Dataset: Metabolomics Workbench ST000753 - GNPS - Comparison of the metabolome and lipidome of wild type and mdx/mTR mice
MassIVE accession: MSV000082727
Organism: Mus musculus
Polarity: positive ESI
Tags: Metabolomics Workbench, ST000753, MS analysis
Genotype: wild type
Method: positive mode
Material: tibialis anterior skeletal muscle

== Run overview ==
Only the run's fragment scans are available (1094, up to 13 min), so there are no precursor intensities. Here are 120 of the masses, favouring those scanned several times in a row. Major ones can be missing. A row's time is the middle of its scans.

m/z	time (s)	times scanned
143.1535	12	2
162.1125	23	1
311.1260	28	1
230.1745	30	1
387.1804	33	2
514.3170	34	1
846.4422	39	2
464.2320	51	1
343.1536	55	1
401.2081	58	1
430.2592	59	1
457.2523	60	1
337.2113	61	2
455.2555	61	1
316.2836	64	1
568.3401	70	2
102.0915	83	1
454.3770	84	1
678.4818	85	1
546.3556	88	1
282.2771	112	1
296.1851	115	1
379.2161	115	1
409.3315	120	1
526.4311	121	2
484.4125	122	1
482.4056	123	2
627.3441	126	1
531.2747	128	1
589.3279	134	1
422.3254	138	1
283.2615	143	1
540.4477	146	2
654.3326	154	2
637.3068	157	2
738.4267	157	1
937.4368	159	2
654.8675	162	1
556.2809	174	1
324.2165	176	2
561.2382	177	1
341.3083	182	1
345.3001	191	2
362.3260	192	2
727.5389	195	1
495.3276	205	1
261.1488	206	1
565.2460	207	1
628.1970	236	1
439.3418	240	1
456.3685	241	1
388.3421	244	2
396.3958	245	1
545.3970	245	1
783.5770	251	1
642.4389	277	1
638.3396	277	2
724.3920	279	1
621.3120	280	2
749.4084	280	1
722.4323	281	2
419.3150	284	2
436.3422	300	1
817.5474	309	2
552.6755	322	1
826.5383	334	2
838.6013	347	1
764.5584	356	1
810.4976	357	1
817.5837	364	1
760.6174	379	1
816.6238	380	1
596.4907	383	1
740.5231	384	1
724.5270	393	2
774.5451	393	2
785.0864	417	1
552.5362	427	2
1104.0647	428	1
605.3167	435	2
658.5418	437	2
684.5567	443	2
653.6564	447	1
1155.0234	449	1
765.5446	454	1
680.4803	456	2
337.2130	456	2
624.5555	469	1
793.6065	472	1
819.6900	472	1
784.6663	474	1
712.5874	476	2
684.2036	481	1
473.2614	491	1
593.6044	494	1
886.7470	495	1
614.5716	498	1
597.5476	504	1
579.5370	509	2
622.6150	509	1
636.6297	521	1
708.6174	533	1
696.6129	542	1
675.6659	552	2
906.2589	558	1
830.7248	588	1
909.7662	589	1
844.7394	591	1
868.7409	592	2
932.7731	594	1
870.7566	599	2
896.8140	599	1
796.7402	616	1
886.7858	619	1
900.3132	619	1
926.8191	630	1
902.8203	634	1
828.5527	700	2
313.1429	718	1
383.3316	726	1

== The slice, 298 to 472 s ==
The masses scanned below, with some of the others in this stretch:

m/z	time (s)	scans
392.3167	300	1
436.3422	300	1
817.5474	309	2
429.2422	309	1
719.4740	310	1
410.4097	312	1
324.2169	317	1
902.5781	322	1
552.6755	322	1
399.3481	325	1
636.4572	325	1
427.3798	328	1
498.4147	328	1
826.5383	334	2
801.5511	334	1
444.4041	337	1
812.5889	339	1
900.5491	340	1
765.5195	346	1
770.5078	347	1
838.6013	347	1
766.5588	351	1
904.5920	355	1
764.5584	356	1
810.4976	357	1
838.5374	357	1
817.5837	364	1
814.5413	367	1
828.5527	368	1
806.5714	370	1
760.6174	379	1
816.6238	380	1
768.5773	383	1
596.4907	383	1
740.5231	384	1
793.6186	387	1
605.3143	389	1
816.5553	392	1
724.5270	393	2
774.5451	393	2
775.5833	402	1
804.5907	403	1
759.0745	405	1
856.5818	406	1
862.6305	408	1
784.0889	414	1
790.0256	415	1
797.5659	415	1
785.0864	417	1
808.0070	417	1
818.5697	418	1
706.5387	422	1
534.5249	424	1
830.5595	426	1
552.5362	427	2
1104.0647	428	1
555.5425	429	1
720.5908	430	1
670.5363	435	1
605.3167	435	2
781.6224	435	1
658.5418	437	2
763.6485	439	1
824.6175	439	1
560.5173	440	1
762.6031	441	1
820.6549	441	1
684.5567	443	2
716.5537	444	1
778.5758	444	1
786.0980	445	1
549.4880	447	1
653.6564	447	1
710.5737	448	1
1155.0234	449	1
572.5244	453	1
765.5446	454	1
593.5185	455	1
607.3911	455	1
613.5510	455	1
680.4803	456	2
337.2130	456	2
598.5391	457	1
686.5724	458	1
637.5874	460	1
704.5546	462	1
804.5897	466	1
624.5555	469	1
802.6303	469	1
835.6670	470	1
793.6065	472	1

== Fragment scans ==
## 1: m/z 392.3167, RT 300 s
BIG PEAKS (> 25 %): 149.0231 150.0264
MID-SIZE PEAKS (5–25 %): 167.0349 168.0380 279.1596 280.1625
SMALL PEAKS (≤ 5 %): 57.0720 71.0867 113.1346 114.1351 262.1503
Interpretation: Tentative composition C24H42NO3+. This spectrum alone may not be enough to confirm it.
Peak formulas, by exact mass: 149.0231 C8H5O3+

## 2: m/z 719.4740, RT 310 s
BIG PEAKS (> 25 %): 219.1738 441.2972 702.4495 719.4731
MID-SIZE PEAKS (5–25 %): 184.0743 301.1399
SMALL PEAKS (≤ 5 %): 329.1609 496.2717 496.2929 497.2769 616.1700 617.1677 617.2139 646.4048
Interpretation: Candidate ion formulas, none certain: C42H63N4O6+ 0.15. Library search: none.

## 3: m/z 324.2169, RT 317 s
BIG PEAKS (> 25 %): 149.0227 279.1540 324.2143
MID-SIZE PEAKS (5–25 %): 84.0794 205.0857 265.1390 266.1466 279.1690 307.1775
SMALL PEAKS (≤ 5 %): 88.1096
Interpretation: Tentative composition C18H30NO4+. This spectrum alone may not be enough to confirm it.

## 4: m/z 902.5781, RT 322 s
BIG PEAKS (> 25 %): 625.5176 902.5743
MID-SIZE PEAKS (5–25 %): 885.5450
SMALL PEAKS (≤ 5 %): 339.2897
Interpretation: C47H85NO13P+; most likely C47H81O13P as [M+NH4]+. No structure assigned.
Peak formulas, by exact mass: 339.2897 C21H39O3+ | 885.5450 C47H82O13P+ (loss of NH3) | 902.5743 C47H85NO13P+ precursor

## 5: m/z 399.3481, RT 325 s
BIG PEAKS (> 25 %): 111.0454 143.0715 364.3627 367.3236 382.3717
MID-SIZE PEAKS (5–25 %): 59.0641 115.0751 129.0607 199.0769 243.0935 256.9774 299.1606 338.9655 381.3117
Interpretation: C24H47O4+; most likely C24H46O4 as [M+H]+. No structure assigned.

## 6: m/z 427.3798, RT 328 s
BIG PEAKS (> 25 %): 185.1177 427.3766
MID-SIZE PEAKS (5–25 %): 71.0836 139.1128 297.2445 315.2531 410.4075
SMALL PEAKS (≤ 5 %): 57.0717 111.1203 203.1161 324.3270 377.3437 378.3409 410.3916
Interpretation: C26H51O4+; most likely C26H50O4 as [M+H]+. No structure assigned. This scan alone may not settle the call.
Peak formulas, by exact mass: 185.1177 C10H17O3+ | 315.2531 C18H35O4+ (loss of C8H16) | 427.3766 C26H51O4+ precursor
Candidates for C26H50O4 [M+H]+, with the chance of each: 6% bis (2ethylhexyl) sebacate, CCCCC(CC)COC(=O)CCCCCCCCC(=O)OCC(CC)CCCC | 5% Dioctyl sebacate, CCCCCCCCOC(=O)CCCCCCCCC(=O)OCCCCCCCC | 89% not listed

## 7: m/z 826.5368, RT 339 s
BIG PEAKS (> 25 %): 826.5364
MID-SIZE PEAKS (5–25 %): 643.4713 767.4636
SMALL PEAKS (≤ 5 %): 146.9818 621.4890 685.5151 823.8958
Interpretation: C46H78NNaO8P+; most likely C46H78NO8P as [M+Na]+. No structure assigned. Class: Glycerophospholipids.
Peak formulas, by exact mass: 621.4890 C41H65O4+ | 685.5151 C44H70NaO4+ (loss of C2H8NO4P) | 767.4636 C43H69NaO8P+ (loss of C3H9N) | 826.5364 C46H78NNaO8P+ precursor

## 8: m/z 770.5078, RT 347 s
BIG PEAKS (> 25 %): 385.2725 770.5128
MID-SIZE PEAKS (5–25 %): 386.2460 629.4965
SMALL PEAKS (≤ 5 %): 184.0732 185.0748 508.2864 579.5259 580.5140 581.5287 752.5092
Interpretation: Tentative composition C45H73NO7P+. Class: Glycerophospholipids.
Peak formulas, by exact mass: 184.0732 C5H15NO4P+ | 581.5287 C40H69O2+ (loss of C5H4NO5P) | 770.5128 C45H73NO7P+ precursor

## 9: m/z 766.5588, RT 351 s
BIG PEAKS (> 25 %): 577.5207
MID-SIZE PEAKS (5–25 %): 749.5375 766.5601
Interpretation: Tentative composition C40H81NO10P+.
Peak formulas, by exact mass: 577.5207 C37H69O4+ | 766.5601 C40H81NO10P+ precursor

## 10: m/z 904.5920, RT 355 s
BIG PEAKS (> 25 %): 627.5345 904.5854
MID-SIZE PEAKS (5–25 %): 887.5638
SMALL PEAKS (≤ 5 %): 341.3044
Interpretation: C47H87NO13P+; most likely C47H83O13P as [M+NH4]+. No structure assigned.
Peak formulas, by exact mass: 341.3044 C21H41O3+ | 627.5345 C41H71O4+ | 887.5638 C47H84O13P+ (loss of NH3) | 904.5854 C47H87NO13P+ precursor

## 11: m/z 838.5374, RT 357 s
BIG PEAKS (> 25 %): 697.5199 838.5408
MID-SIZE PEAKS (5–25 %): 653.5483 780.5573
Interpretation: Fragments are those of a phosphatidylethanolamine. Mass fits PE 44:11, C49H76NO8P, as [M+H]+.
Peak formulas, by exact mass: 653.5483 C43H73O4+ (loss of C6H4NO4P) | 697.5199 C47H69O4+ (loss of C2H8NO4P) | 838.5408 C49H77NO8P+ precursor

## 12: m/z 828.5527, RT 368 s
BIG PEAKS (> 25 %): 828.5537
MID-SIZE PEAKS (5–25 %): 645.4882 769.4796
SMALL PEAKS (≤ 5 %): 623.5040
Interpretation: C46H80NNaO8P+; most likely C46H80NO8P as [M+Na]+. No structure assigned.
Peak formulas, by exact mass: 769.4796 C43H71NaO8P+ (loss of C3H9N) | 828.5537 C46H80NNaO8P+ precursor

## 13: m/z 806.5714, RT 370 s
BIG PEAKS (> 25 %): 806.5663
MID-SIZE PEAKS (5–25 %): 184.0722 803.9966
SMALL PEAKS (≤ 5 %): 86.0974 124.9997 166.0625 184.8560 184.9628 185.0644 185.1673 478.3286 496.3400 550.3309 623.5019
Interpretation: Comes out with scan 12, and the two masses fit one molecule, C46H80NO8P, as [M+Na]+ there and [M+H]+ here. [M+H]+ of PC 38:6, C46H80NO8P (rule-based lipid annotation).
Peak formulas, by exact mass: 86.0974 C5H12N+ | 124.9997 C2H6O4P+ | 184.0722 C5H15NO4P+ | 550.3309 C30H49NO6P+ | 806.5663 C46H81NO8P+ precursor

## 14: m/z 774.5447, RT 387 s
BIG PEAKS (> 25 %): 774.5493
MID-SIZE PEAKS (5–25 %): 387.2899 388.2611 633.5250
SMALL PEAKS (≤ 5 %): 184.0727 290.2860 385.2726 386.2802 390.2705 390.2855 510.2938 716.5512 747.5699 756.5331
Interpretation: Losses from the precursor: C2H8NO4P to 633.5250. No formula scored well. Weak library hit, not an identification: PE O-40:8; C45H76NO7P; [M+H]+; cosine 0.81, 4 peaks. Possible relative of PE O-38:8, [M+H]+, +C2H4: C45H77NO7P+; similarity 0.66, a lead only.

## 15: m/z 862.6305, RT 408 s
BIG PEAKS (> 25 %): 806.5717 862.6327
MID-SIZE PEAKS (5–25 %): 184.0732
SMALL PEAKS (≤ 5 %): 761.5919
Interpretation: Tentative composition C50H89NO8P+.
Peak formulas, by exact mass: 184.0732 C5H15NO4P+ | 806.5717 C46H81NO8P+ (loss of C4H8) | 862.6327 C50H89NO8P+ precursor

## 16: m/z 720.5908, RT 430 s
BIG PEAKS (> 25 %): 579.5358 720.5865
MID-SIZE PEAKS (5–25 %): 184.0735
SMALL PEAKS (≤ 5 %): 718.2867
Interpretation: Tentative composition C40H83NO7P+. Class: Glycerophospholipids.
Peak formulas, by exact mass: 184.0735 C5H15NO4P+ | 579.5358 C37H71O4+ | 720.5865 C40H83NO7P+ precursor

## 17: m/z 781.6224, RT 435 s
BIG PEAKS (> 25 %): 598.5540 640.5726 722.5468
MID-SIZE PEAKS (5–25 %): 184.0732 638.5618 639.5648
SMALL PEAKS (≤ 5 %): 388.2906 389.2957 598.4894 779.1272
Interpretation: C43H87N2NaO6P+; most likely C43H87N2O6P as [M+Na]+. No structure assigned. Class: Sphingolipids.
Peak formulas, by exact mass: 640.5726 C37H80NNaO3P+ (loss of C6H7NO3) | 722.5468 C40H78NNaO6P+ (loss of C3H9N)

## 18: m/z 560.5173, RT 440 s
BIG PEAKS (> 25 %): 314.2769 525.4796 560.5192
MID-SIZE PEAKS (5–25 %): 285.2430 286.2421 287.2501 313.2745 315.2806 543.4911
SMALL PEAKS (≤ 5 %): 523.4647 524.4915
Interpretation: Tentative composition C33H68NO5+. What was isolated is the M+2 isotope of that ion.

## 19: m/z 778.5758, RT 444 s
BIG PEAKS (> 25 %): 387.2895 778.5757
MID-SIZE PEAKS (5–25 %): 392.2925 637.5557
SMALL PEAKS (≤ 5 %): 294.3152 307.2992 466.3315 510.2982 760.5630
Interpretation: A weak lead: PE O-40:6, C45H80NO7P, [M+H]+.
Peak formulas, by exact mass: 387.2895 C25H39O3+ | 510.2982 C27H45NO6P+ | 637.5557 C43H73O3+ (loss of C2H8NO4P) | 778.5757 C45H81NO7P+ precursor

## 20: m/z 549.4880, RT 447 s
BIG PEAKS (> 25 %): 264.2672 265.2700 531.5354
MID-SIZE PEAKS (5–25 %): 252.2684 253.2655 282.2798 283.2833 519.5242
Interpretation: Tentative composition C35H65O4+. This ion alone may not settle the call.

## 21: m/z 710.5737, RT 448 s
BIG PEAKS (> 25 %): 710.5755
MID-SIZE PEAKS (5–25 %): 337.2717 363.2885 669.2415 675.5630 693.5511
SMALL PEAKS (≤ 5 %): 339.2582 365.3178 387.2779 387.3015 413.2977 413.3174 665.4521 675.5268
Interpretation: Tentative composition C45H76NO5+. This scan alone may not settle the call.

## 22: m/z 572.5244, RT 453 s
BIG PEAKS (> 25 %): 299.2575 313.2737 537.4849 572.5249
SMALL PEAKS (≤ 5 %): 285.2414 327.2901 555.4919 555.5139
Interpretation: Lipid: DG 15:0_16:0 (C34H66O5, [M+NH4]+).
Peak formulas, by exact mass: 299.2575 C18H35O3+ | 313.2737 C19H37O3+ | 537.4849 C34H65O4+ (loss of H2O + NH3) | 572.5249 C34H70NO5+ precursor

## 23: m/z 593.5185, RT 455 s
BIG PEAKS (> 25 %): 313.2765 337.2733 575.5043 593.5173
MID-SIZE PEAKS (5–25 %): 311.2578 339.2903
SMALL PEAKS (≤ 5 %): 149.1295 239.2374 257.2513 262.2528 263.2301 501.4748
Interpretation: C37H69O5+; most likely C37H68O5 as [M+H]+. No structure assigned.
Peak formulas, by exact mass: 311.2578 C19H35O3+ | 337.2733 C21H37O3+ | 339.2903 C21H39O3+ | 575.5043 C37H67O4+ (loss of H2O) | 593.5173 C37H69O5+ precursor

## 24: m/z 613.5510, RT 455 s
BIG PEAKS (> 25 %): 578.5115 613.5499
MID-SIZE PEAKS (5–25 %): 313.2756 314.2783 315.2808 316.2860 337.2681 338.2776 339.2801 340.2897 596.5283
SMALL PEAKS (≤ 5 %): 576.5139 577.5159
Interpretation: Ion formula C36H73N2O5+; adduct and structure open. This ion alone may not settle the call.
Peak formulas, by exact mass: 313.2756 C22H35N+• | 315.2808 C21H35N2+ | 316.2860 C18H38NO3+ | 337.2681 C16H37N2O5+ | 578.5115 C36H68NO4+ (loss of H2O + NH3) | 613.5499 C36H73N2O5+ precursor

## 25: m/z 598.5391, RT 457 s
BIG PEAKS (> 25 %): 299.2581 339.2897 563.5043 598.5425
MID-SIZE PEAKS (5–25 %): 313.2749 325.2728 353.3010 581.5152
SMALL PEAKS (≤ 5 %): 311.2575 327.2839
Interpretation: Level 3: DG 33:1 | C36H68O5 | [M+NH4]+.
Peak formulas, by exact mass: 299.2581 C18H35O3+ | 313.2749 C19H37O3+ | 325.2728 C20H37O3+ | 339.2897 C21H39O3+ | 563.5043 C36H67O4+ (loss of H2O + NH3) | 581.5152 C36H69O5+ (loss of NH3) | 598.5425 C36H72NO5+ precursor

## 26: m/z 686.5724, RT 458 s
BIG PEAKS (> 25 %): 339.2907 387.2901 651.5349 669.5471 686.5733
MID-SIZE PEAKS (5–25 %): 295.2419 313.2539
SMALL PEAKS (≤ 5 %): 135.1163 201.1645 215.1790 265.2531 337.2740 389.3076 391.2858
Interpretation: diacylglycerol; DG 18:1_22:5; C43H72O5; [M+NH4]+.
Peak formulas, by exact mass: 295.2419 C22H31+ | 313.2539 C22H33O+ | 339.2907 C21H39O3+ | 387.2901 C25H39O3+ | 651.5349 C43H71O4+ (loss of H2O + NH3) | 669.5471 C43H73O5+ (loss of NH3) | 686.5733 C43H76NO5+ precursor

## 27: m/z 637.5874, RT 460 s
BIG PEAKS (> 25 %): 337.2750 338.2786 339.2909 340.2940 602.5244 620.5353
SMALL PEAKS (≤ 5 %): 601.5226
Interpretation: Tentative composition C39H77N2O4+.

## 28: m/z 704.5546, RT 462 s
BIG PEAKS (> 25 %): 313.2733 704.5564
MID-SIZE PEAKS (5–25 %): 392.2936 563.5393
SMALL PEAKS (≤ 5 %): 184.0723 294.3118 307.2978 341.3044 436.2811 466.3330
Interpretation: Lipid PE O-34:1 (C39H78NO7P, [M+H]+); chains and positions are not fixed.
Peak formulas, by exact mass: 184.0723 C5H15NO4P+ | 307.2978 C21H39O+ | 313.2733 C19H37O3+ | 392.2936 C20H43NO4P+ | 436.2811 C21H43NO6P+ | 563.5393 C37H71O3+ (loss of C2H8NO4P) | 704.5564 C39H79NO7P+ precursor

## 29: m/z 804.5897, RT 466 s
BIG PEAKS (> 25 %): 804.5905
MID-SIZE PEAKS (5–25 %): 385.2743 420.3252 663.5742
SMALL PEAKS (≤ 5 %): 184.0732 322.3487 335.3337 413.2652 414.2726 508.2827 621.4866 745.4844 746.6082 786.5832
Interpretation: Ion formula C47H83NO7P+; adduct and structure open.
Peak formulas, by exact mass: 184.0732 C5H15NO4P+ | 385.2743 C25H37O3+ | 413.2652 C19H42O7P+ | 508.2827 C27H43NO6P+ | 663.5742 C45H75O3+ (loss of C2H8NO4P) | 786.5832 C47H81NO6P+ (loss of H2O) | 804.5905 C47H83NO7P+ precursor

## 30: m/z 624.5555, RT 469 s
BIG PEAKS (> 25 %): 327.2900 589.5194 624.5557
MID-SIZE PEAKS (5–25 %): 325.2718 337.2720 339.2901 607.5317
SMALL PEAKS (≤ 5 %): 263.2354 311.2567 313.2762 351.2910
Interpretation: [M+NH4]+ of DG 35:2, C38H70O5 (rule-based lipid annotation).
Peak formulas, by exact mass: 325.2718 C20H37O3+ | 327.2900 C20H39O3+ | 337.2720 C21H37O3+ | 339.2901 C21H39O3+ | 589.5194 C38H69O4+ (loss of H2O + NH3) | 607.5317 C38H71O5+ (loss of NH3) | 624.5557 C38H74NO5+ precursor

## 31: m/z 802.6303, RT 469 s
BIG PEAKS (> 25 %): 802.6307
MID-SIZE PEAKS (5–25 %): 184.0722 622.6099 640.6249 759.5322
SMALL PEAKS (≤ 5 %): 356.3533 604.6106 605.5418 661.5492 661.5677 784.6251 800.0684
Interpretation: C45H89NO8P+; most likely C45H88NO8P as [M+H]+. No structure assigned.
Peak formulas, by exact mass: 184.0722 C5H15NO4P+ | 622.6099 C40H80NO3+ (loss of C5H9O5P) | 640.6249 C40H82NO4+ (loss of C5H7O4P) | 802.6307 C45H89NO8P+ precursor

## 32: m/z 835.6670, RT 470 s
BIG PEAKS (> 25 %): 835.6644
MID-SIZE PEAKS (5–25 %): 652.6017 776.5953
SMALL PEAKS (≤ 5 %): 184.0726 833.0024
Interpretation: Lipid SM 42:2;O2 (C47H93N2O6P, [M+Na]+); chains and positions are not fixed.
Peak formulas, by exact mass: 776.5953 C44H84NNaO6P+ (loss of C3H9N) | 835.6644 C47H93N2NaO6P+ precursor

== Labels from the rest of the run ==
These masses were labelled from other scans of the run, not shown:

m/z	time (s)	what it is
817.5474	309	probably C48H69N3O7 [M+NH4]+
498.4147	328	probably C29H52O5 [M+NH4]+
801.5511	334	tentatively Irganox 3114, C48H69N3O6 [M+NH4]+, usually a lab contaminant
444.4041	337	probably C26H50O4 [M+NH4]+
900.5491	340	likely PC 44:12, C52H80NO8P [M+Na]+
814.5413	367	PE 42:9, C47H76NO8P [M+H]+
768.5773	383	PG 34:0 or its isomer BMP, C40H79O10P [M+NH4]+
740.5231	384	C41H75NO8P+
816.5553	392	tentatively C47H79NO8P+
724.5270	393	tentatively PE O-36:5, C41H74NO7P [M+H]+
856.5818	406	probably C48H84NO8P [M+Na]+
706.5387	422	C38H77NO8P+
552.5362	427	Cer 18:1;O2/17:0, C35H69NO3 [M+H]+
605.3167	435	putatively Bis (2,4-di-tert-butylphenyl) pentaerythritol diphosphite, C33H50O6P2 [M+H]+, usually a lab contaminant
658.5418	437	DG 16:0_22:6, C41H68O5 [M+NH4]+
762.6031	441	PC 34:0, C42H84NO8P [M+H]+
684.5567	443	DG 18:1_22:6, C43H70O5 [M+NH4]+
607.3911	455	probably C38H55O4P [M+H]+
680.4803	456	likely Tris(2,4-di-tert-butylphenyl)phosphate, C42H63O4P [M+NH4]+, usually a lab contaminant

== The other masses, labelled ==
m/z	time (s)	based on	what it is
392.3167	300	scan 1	tentatively C24H42NO3+
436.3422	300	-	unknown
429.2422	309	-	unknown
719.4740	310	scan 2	unknown
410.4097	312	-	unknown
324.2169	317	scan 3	tentatively C18H30NO4+
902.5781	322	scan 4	probably C47H81O13P [M+NH4]+
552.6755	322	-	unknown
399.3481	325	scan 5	probably C24H46O4 [M+H]+
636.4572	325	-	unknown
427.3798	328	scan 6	probably C26H50O4 [M+H]+
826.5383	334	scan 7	probably C46H78NO8P [M+Na]+
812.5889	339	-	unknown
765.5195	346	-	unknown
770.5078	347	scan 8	tentatively C45H73NO7P+
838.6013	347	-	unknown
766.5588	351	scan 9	tentatively C40H81NO10P+
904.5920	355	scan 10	probably C47H83O13P [M+NH4]+
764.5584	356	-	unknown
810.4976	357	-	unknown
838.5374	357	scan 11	PE 44:11, C49H76NO8P [M+H]+
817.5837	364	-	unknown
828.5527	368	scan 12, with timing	probably [M+Na]+ of the molecule that gives 806.5714 (PC 38:6)
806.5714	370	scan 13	PC 38:6, C46H80NO8P [M+H]+
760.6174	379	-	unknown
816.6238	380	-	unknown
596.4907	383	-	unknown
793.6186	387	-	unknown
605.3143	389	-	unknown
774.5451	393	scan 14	unknown
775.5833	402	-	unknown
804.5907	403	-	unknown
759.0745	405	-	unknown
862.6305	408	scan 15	tentatively C50H89NO8P+
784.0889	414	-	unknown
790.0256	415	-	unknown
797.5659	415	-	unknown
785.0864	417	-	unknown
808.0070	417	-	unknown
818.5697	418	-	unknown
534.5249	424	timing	probably [M+H-H2O]+ of the molecule that gives 552.5362 (Cer 18:1;O2/17:0)
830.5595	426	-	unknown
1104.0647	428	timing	probably [2M+H]+ of the molecule that gives 552.5362 (Cer 18:1;O2/17:0)
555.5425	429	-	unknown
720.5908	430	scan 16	tentatively C40H83NO7P+
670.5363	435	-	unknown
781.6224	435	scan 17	probably C43H87N2O6P [M+Na]+
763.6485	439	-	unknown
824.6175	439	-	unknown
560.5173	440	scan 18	perhaps an isotope peak of C33H68NO5+
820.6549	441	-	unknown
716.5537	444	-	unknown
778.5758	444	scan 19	tentatively PE O-40:6, C45H80NO7P [M+H]+
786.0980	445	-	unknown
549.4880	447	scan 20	tentatively C35H65O4+
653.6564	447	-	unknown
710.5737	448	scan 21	tentatively C45H76NO5+
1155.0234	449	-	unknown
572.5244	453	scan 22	DG 15:0_16:0, C34H66O5 [M+NH4]+
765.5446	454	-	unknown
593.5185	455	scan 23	probably C37H68O5 [M+H]+
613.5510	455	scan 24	probably C36H73N2O5+
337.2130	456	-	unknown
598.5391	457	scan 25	DG 33:1, C36H68O5 [M+NH4]+
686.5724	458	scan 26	DG 18:1_22:5, C43H72O5 [M+NH4]+
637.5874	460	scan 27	tentatively C39H77N2O4+
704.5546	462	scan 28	PE O-34:1, C39H78NO7P [M+H]+
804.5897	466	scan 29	C47H83NO7P+
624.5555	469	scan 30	DG 35:2, C38H70O5 [M+NH4]+
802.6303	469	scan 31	probably C45H88NO8P [M+H]+
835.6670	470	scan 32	SM 42:2;O2, C47H93N2O6P [M+Na]+
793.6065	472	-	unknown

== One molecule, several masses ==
- At 370 s, 2 masses probably come from one molecule, PC 38:6 (C46H80NO8P): 806.5714 [M+H]+ and 828.5527 [M+Na]+.
- At 427 s, 3 masses probably come from one molecule, Cer 18:1;O2/17:0 (C35H69NO3): 552.5362 [M+H]+, 534.5249 [M+H-H2O]+ and 1104.0647 [2M+H]+.